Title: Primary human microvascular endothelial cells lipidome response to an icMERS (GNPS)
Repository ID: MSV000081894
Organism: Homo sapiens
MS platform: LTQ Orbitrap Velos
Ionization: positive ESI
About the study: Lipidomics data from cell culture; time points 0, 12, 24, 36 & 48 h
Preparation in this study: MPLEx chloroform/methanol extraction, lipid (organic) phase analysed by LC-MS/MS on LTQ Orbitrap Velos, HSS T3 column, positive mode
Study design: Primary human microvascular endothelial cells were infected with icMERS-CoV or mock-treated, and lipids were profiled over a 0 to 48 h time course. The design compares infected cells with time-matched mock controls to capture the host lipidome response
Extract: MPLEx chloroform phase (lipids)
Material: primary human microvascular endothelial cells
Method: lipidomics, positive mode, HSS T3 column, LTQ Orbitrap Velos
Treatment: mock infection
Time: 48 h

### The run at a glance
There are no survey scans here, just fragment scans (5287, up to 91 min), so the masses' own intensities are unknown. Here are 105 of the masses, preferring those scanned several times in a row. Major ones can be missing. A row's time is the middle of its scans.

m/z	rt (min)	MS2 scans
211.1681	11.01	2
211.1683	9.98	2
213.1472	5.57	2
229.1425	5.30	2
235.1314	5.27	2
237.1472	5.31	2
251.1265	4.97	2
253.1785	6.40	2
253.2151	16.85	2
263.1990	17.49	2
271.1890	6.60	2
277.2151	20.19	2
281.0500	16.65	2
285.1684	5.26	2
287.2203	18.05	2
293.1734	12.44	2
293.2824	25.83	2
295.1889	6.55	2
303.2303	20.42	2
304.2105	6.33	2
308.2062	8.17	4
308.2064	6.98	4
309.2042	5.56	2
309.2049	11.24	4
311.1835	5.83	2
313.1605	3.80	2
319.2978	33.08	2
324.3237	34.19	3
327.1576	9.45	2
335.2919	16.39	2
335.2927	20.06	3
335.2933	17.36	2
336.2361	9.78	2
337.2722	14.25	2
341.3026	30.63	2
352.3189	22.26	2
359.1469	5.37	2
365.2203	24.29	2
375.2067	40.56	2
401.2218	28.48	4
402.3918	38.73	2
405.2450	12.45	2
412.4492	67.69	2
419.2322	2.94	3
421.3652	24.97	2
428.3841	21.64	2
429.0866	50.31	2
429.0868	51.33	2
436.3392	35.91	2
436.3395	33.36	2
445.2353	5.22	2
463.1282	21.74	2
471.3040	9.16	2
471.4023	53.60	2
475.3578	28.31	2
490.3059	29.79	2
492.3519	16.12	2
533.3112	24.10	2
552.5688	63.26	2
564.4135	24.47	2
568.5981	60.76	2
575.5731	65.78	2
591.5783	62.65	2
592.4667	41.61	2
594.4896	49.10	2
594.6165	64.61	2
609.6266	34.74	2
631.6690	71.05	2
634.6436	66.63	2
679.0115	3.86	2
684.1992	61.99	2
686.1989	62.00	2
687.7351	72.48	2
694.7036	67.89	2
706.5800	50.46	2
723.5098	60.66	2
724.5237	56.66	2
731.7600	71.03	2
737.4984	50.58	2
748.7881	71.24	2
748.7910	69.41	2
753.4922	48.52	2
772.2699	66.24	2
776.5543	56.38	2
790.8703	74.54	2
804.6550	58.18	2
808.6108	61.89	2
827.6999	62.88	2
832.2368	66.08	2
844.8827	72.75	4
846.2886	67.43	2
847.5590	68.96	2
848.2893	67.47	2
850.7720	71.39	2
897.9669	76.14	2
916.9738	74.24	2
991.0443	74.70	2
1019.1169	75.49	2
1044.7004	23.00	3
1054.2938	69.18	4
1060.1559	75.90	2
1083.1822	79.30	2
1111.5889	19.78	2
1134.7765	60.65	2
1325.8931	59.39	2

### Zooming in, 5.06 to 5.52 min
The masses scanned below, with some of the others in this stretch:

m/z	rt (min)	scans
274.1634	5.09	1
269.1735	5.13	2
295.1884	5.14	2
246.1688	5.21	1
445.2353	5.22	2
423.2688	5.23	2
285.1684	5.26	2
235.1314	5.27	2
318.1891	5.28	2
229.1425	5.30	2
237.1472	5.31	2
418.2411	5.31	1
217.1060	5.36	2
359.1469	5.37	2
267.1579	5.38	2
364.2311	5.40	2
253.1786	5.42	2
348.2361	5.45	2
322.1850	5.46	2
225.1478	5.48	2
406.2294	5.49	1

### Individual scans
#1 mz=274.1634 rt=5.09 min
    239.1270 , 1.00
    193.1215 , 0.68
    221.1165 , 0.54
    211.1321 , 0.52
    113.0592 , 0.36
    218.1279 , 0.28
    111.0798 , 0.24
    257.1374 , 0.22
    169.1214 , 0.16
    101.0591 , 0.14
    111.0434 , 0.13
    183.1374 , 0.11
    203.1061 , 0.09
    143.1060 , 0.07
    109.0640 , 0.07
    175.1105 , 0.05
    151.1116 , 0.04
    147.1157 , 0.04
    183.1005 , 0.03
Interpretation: The ion is C13H24NO5+. (p = 1.00).
Fragment ions: 257.1374 C13H21O5+ (loss of NH3); 239.1270 C13H19O4+ (loss of H2O + NH3); 221.1165 C13H17O3+ (loss of 2 H2O + NH3); 211.1321 C12H19O3+ (loss of CH5NO2); 203.1061 C13H15O2+; 193.1215 C12H17O2+; 183.1374 C11H19O2+ (loss of C2H5NO3); 175.1105 C12H15O+; 169.1214 C10H17O2+; 151.1116 C10H15O+; 147.1157 C11H15+; 143.1060 C8H15O2+; 113.0592 C6H9O2+; 111.0798 C7H11O+; 111.0434 C6H7O2+; 109.0640 C7H9O+; 101.0591 C5H9O2+

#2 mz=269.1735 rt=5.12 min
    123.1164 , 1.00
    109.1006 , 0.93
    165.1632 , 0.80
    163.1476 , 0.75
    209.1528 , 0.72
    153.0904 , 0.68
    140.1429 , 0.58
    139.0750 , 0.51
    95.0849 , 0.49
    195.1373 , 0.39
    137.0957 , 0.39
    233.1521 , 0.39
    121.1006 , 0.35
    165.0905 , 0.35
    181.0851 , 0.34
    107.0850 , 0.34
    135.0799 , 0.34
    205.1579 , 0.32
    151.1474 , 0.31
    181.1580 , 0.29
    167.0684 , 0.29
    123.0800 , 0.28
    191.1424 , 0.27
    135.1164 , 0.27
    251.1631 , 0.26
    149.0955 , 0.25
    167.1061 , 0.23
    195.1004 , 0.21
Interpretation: The ion is C15H25O4+. (p = 0.99).
Fragment ions: 251.1631 C15H23O3+ (loss of H2O); 233.1521 C15H21O2+ (loss of 2 H2O); 209.1528 C13H21O2+ (loss of C2H4O2); 205.1579 C14H21O+ (loss of CH2O2 + H2O); 195.1373 C12H19O2+ (loss of C3H6O2); 195.1004 C11H15O3+ (loss of C4H10O); 191.1424 C13H19O+ (loss of C2H6O3); 181.1580 C12H21O+ (loss of C3H4O3); 181.0851 C10H13O3+ (loss of C5H12O); 167.1061 C10H15O2+; 165.1632 C12H21+; 165.0905 C10H13O2+; 163.1476 C12H19+; 153.0904 C9H13O2+; 151.1474 C11H19+; 149.0955 C10H13O+; 139.0750 C8H11O2+; 137.0957 C9H13O+; 135.1164 C10H15+; 135.0799 C9H11O+; 123.1164 C9H15+; 123.0800 C8H11O+; 121.1006 C9H13+; 109.1006 C8H13+; 107.0850 C8H11+; 95.0849 C7H11+

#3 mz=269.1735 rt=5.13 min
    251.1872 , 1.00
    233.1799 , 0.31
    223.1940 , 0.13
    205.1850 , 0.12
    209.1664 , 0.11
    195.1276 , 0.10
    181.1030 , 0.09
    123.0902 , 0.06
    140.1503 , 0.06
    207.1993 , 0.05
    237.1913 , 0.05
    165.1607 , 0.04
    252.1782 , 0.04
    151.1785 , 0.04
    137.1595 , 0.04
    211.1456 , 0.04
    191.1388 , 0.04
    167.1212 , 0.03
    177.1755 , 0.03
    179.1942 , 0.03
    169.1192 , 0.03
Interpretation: The ion is C15H25O4+. A better scan would help confirm this. Much of the strong signal is not assigned to this ion.

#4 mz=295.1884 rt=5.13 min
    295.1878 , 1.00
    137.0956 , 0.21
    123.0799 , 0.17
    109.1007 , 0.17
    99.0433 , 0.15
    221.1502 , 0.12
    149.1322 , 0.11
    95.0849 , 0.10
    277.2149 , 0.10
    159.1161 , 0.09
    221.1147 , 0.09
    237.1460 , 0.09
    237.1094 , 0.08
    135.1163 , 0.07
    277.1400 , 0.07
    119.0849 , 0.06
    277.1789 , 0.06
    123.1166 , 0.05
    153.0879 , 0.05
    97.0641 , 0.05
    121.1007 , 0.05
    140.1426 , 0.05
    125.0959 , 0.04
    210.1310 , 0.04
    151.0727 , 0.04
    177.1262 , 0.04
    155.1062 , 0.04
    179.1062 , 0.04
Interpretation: The ion is C17H27O4+. (p = 0.98).
Fragment ions: 295.1878 precursor; 277.1789 C17H25O3+ (loss of H2O); 179.1062 C11H15O2+; 177.1262 C12H17O+; 159.1161 C12H15+; 155.1062 C9H15O2+; 149.1322 C11H17+; 137.0956 C9H13O+; 135.1163 C10H15+; 125.0959 C8H13O+; 123.1166 C9H15+; 123.0799 C8H11O+; 121.1007 C9H13+; 119.0849 C9H11+; 109.1007 C8H13+; 99.0433 C5H7O2+; 97.0641 C6H9O+; 95.0849 C7H11+

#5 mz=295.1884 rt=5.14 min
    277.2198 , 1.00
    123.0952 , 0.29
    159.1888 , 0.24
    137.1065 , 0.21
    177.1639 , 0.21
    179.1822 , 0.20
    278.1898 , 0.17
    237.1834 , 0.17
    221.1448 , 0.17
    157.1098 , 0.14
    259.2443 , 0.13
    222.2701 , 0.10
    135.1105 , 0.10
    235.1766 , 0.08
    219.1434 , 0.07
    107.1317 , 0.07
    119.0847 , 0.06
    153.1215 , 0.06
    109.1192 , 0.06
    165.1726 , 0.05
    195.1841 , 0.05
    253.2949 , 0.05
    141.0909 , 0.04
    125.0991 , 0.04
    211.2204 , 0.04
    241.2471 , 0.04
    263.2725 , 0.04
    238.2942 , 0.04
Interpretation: The ion is C17H27O4+. A better scan would help confirm this. Much of the strong signal is not assigned to this ion.

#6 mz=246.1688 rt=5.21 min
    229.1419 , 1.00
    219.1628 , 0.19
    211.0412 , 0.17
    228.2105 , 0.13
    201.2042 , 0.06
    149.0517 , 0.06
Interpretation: The ion is C12H24NO4+. (p = 0.94).
Fragment ions: 229.1419 C12H21O4+ (loss of NH3)

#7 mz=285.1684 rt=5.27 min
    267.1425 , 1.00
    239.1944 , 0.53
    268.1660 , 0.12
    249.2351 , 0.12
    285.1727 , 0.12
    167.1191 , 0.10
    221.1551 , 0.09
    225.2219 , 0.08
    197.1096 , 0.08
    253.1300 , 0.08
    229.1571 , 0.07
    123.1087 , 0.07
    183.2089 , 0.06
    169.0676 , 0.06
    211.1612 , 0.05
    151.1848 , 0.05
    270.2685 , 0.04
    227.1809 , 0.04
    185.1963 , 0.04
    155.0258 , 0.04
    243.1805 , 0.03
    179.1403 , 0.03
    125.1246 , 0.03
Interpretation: Ion formula probably C15H25O5+. A better scan would help confirm this. Much of the strong signal is not assigned to this ion.

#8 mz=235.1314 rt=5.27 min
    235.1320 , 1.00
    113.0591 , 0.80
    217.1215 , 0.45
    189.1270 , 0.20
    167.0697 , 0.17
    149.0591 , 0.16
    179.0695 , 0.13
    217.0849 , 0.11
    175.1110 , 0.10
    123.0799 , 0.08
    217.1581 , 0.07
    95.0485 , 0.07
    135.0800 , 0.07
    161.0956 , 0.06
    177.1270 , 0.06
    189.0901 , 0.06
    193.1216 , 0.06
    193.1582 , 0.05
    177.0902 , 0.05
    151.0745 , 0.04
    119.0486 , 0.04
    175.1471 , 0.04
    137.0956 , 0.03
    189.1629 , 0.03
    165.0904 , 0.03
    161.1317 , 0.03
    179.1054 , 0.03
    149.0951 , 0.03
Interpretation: The ion is C14H19O3+. (p = 1.00).
Fragment ions: 235.1320 precursor; 217.1215 C14H17O2+ (loss of H2O); 193.1216 C12H17O2+ (loss of C2H2O); 189.1270 C13H17O+ (loss of CH2O2); 189.0901 C12H13O2+ (loss of C2H6O); 179.0695 C10H11O3+ (loss of C4H8); 177.1270 C12H17O+ (loss of C2H2O2); 177.0902 C11H13O2+ (loss of C3H6O); 175.1110 C12H15O+ (loss of C2H4O2); 167.0697 C9H11O3+ (loss of C5H8); 165.0904 C10H13O2+ (loss of C4H6O); 161.0956 C11H13O+ (loss of C3H6O2); 151.0745 C9H11O2+ (loss of C5H8O); 149.0591 C9H9O2+ (loss of C5H10O); 137.0956 C9H13O+ (loss of C5H6O2); 135.0800 C9H11O+; 123.0799 C8H11O+; 119.0486 C8H7O+; 113.0591 C6H9O2+; 95.0485 C6H7O+

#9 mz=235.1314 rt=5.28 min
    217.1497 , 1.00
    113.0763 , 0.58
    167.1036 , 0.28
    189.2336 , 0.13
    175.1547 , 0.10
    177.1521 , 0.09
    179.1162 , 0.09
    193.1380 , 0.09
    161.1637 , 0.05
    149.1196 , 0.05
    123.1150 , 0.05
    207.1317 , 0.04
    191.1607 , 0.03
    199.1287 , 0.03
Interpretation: The ion is C14H19O3+. A better scan would help confirm this. Much of the strong signal is not assigned to this ion.

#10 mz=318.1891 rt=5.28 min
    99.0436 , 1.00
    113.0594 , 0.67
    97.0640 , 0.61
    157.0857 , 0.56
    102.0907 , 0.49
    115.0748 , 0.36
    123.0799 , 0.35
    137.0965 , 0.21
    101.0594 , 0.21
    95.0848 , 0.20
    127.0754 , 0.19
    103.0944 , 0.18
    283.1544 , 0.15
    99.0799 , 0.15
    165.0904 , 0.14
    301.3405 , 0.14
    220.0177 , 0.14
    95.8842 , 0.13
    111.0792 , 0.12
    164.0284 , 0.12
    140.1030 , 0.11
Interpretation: Candidate ion formulas, none certain: C15H28NO6+, score 0.67. If right, neutral C15H27NO6, [M+H]+. Under C15H28NO6+: fragments: 165.0904 C10H13O2+, 157.0857 C8H13O3+, 137.0965 C9H13O+, 127.0754 C7H11O2+, 123.0799 C8H11O+, 115.0748 C6H11O2+, 113.0594 C6H9O2+, 111.0792 C7H11O+, 102.0907 C5H12NO+, 101.0594 C5H9O2+, 99.0799 C6H11O+, 99.0436 C5H7O2+, 97.0640 C6H9O+, 95.0848 C7H11+.

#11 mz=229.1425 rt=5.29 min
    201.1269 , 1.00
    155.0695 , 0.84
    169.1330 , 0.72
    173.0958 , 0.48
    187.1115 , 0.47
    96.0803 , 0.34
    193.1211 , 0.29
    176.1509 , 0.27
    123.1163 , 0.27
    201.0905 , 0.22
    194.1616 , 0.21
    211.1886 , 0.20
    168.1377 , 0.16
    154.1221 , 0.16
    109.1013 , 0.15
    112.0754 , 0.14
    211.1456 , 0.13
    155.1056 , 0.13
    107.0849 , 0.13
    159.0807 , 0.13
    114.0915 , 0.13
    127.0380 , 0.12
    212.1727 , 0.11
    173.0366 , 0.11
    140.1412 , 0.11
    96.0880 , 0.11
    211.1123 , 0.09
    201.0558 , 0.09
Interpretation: The ion is C12H21O4+. Another ion of the same compound would help confirm this.

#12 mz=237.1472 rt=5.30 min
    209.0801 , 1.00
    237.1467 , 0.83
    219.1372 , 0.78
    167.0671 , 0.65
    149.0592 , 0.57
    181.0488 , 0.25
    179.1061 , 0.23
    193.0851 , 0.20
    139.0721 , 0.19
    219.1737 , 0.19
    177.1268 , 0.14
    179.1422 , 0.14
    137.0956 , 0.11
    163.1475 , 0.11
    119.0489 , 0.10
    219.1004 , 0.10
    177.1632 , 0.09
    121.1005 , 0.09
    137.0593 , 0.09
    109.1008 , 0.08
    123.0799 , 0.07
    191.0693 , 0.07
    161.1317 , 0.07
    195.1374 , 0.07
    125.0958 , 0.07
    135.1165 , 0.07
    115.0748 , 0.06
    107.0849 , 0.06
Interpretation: Likely formula C14H20O3 ([M+H]+, ion C14H21O3+). (p = 0.91).
Fragment ions: 237.1467 precursor; 219.1372 C14H19O2+ (loss of H2O); 195.1374 C12H19O2+ (loss of C2H2O); 193.0851 C11H13O3+ (loss of C3H8); 179.1422 C12H19O+ (loss of C2H2O2); 179.1061 C11H15O2+ (loss of C3H6O); 177.1268 C12H17O+ (loss of C2H4O2); 163.1475 C12H19+ (loss of C2H2O3); 161.1317 C12H17+ (loss of C2H4O3); 149.0592 C9H9O2+ (loss of C5H12O); 137.0956 C9H13O+; 137.0593 C8H9O2+; 135.1165 C10H15+; 125.0958 C8H13O+; 123.0799 C8H11O+; 121.1005 C9H13+; 119.0489 C8H7O+; 115.0748 C6H11O2+; 109.1008 C8H13+; 107.0849 C8H11+

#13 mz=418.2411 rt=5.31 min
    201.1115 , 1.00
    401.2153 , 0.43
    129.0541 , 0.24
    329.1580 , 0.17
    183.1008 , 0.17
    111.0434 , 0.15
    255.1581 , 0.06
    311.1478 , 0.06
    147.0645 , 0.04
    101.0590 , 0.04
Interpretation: The ion is C20H36NO8+. (p = 1.00).
Fragment ions: 401.2153 C20H33O8+ (loss of NH3); 329.1580 C16H25O7+ (loss of C4H11NO); 255.1581 C14H23O4+; 201.1115 C10H17O4+; 183.1008 C10H15O3+; 147.0645 C6H11O4+; 129.0541 C6H9O3+; 111.0434 C6H7O2+

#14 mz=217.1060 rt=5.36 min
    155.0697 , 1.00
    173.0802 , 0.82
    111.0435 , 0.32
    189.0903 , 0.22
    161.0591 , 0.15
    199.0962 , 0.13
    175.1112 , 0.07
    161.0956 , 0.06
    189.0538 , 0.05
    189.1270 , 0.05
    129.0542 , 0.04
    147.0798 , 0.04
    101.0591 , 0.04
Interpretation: Ion formula probably C10H17O5+. This spectrum alone may not be enough to confirm it. (p = 0.71).
Possible structures (probability): Lactone G (AA-DEG), O=C1CCCCC(=O)OCCOCCO1 as [M+H]+ (0.27); bis(2-hydroxyethyl) hexanedioate, O=C(CCCCC(=O)OCCO)OCCO as [M+H-H2O]+ (0.11); not listed (0.62)
Fragment ions: 199.0962 C10H15O4+ (loss of H2O); 173.0802 C8H13O4+ (loss of C2H4O); 155.0697 C8H11O3+ (loss of C2H6O2); 129.0542 C6H9O3+ (loss of C4H8O2); 111.0435 C6H7O2+; 101.0591 C5H9O2+

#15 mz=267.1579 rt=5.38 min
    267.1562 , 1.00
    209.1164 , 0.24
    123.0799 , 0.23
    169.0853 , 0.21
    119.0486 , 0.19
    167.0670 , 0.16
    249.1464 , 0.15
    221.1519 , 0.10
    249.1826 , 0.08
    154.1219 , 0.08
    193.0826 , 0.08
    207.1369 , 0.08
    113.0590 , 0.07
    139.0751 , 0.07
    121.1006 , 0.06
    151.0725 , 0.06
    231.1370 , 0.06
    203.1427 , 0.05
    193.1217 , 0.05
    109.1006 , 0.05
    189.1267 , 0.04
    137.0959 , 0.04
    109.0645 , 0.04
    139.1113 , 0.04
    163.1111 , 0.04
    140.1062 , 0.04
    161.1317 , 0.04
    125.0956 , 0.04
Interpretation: Mass differences fit 2 H2O to 231.1370, CH2O2 to 221.1519, C2H4O2 to 207.1369, C6H10O4 to 121.1006. Low-mass fragments fit 163.1111 C11H15O+, 161.1317 C12H17+, 139.1113 C9H15O+, 137.0959 C9H13O+, 125.0956 C8H13O+, 123.0799 C8H11O+, 121.1006 C9H13+, 109.1006 C8H13+, 109.0645 C7H9O+.

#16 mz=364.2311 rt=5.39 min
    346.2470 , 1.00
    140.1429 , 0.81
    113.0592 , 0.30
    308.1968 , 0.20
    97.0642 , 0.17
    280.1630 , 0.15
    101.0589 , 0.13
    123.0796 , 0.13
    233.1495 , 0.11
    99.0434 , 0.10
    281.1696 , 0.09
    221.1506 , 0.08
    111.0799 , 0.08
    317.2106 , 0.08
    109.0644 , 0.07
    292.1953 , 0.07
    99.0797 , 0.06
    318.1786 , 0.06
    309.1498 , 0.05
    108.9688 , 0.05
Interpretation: Low-mass fragments fit 140.1429 C9H18N+, 113.0592 C6H9O2+, 111.0799 C7H11O+, 109.0644 C7H9O+, 97.0642 C6H9O+.

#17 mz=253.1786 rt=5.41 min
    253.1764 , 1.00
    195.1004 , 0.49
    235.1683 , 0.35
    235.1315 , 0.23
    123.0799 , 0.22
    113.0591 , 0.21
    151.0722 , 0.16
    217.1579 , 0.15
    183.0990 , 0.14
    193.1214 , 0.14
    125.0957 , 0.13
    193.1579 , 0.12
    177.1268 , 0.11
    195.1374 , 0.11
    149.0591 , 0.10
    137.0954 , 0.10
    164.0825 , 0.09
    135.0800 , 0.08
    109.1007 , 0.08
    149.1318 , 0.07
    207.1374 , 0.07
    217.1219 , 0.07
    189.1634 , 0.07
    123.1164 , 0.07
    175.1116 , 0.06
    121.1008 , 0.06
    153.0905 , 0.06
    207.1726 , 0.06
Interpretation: Mass differences fit H2O to 235.1683, 2 H2O to 217.1579, C2H6O to 207.1374, C2H4O2 to 193.1579. Low-mass fragments fit 149.1318 C11H17+, 137.0954 C9H13O+, 135.0800 C9H11O+, 125.0957 C8H13O+, 123.1164 C9H15+, 123.0799 C8H11O+, 121.1008 C9H13+, 113.0591 C6H9O2+, 109.1007 C8H13+.

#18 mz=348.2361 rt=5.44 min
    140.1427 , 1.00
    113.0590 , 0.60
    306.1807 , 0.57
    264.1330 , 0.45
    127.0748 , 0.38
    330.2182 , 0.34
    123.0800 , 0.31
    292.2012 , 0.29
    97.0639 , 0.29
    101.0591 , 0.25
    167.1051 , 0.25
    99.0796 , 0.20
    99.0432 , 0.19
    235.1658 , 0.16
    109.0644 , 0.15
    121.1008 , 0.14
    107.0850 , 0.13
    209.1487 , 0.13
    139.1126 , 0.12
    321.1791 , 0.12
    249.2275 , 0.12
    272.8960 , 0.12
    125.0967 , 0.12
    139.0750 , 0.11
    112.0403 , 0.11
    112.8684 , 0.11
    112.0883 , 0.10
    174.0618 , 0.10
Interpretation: Low-mass fragments fit 140.1427 C9H18N+, 127.0748 C7H11O2+, 123.0800 C8H11O+, 121.1008 C9H13+, 109.0644 C7H9O+, 107.0850 C8H11+.

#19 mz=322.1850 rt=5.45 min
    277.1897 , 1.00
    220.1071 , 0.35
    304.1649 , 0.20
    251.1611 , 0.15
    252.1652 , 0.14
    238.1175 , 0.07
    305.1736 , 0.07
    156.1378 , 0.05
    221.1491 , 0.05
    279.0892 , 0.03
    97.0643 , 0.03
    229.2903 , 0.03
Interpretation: Not annotated.

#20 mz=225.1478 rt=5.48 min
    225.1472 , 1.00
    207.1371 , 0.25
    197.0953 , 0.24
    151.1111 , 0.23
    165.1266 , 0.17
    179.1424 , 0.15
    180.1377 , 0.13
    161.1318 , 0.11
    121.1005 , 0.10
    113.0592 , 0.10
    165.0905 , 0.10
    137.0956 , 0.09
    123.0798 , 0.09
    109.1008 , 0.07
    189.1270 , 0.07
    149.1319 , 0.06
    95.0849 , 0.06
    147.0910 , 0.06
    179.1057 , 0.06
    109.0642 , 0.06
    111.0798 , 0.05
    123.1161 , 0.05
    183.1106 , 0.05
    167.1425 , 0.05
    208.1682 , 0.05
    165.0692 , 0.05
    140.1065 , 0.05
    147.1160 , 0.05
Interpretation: Mass differences fit H2O to 207.1371, CH2O2 to 179.1424, C2H4O2 to 165.1266, CH2O2 + H2O to 161.1318. Low-mass fragments fit 167.1425 C11H19O+, 165.1266 C11H17O+, 161.1318 C12H17+, 151.1111 C10H15O+, 149.1319 C11H17+, 147.1160 C11H15+, 137.0956 C9H13O+, 123.1161 C9H15+, 123.0798 C8H11O+, 121.1005 C9H13+, 113.0592 C6H9O2+, 109.1008 C8H13+, 95.0849 C7H11+.

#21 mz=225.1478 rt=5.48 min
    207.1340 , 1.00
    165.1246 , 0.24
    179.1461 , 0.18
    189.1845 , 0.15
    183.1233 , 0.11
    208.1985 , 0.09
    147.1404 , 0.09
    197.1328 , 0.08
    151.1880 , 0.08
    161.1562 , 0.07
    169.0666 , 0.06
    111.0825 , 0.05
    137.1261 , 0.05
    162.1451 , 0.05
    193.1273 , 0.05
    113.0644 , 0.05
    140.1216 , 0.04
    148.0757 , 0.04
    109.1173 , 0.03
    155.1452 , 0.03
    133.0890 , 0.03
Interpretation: Ion formula probably C13H21O3+. A better scan would help confirm this.

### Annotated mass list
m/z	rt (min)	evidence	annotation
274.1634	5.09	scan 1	C13H24NO5+
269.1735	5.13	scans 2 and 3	C15H25O4+
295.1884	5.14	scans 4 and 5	C17H27O4+
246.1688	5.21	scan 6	C12H24NO4+
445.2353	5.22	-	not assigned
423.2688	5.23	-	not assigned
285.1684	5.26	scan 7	tentatively C15H25O5+ (the spectrum may be mixed)
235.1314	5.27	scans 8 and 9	C14H19O3+
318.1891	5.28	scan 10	not assigned
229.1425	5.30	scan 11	probably C12H21O4+
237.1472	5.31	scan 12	probably C14H20O3 [M+H]+
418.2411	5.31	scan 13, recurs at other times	C20H36NO8+ (perhaps background, or a peak's tail)
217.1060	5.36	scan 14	tentatively C10H17O5+
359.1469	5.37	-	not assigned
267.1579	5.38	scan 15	not assigned
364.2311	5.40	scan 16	not assigned
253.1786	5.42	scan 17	not assigned
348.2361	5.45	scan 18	not assigned
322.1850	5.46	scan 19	not assigned
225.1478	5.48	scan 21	tentatively C13H21O3+
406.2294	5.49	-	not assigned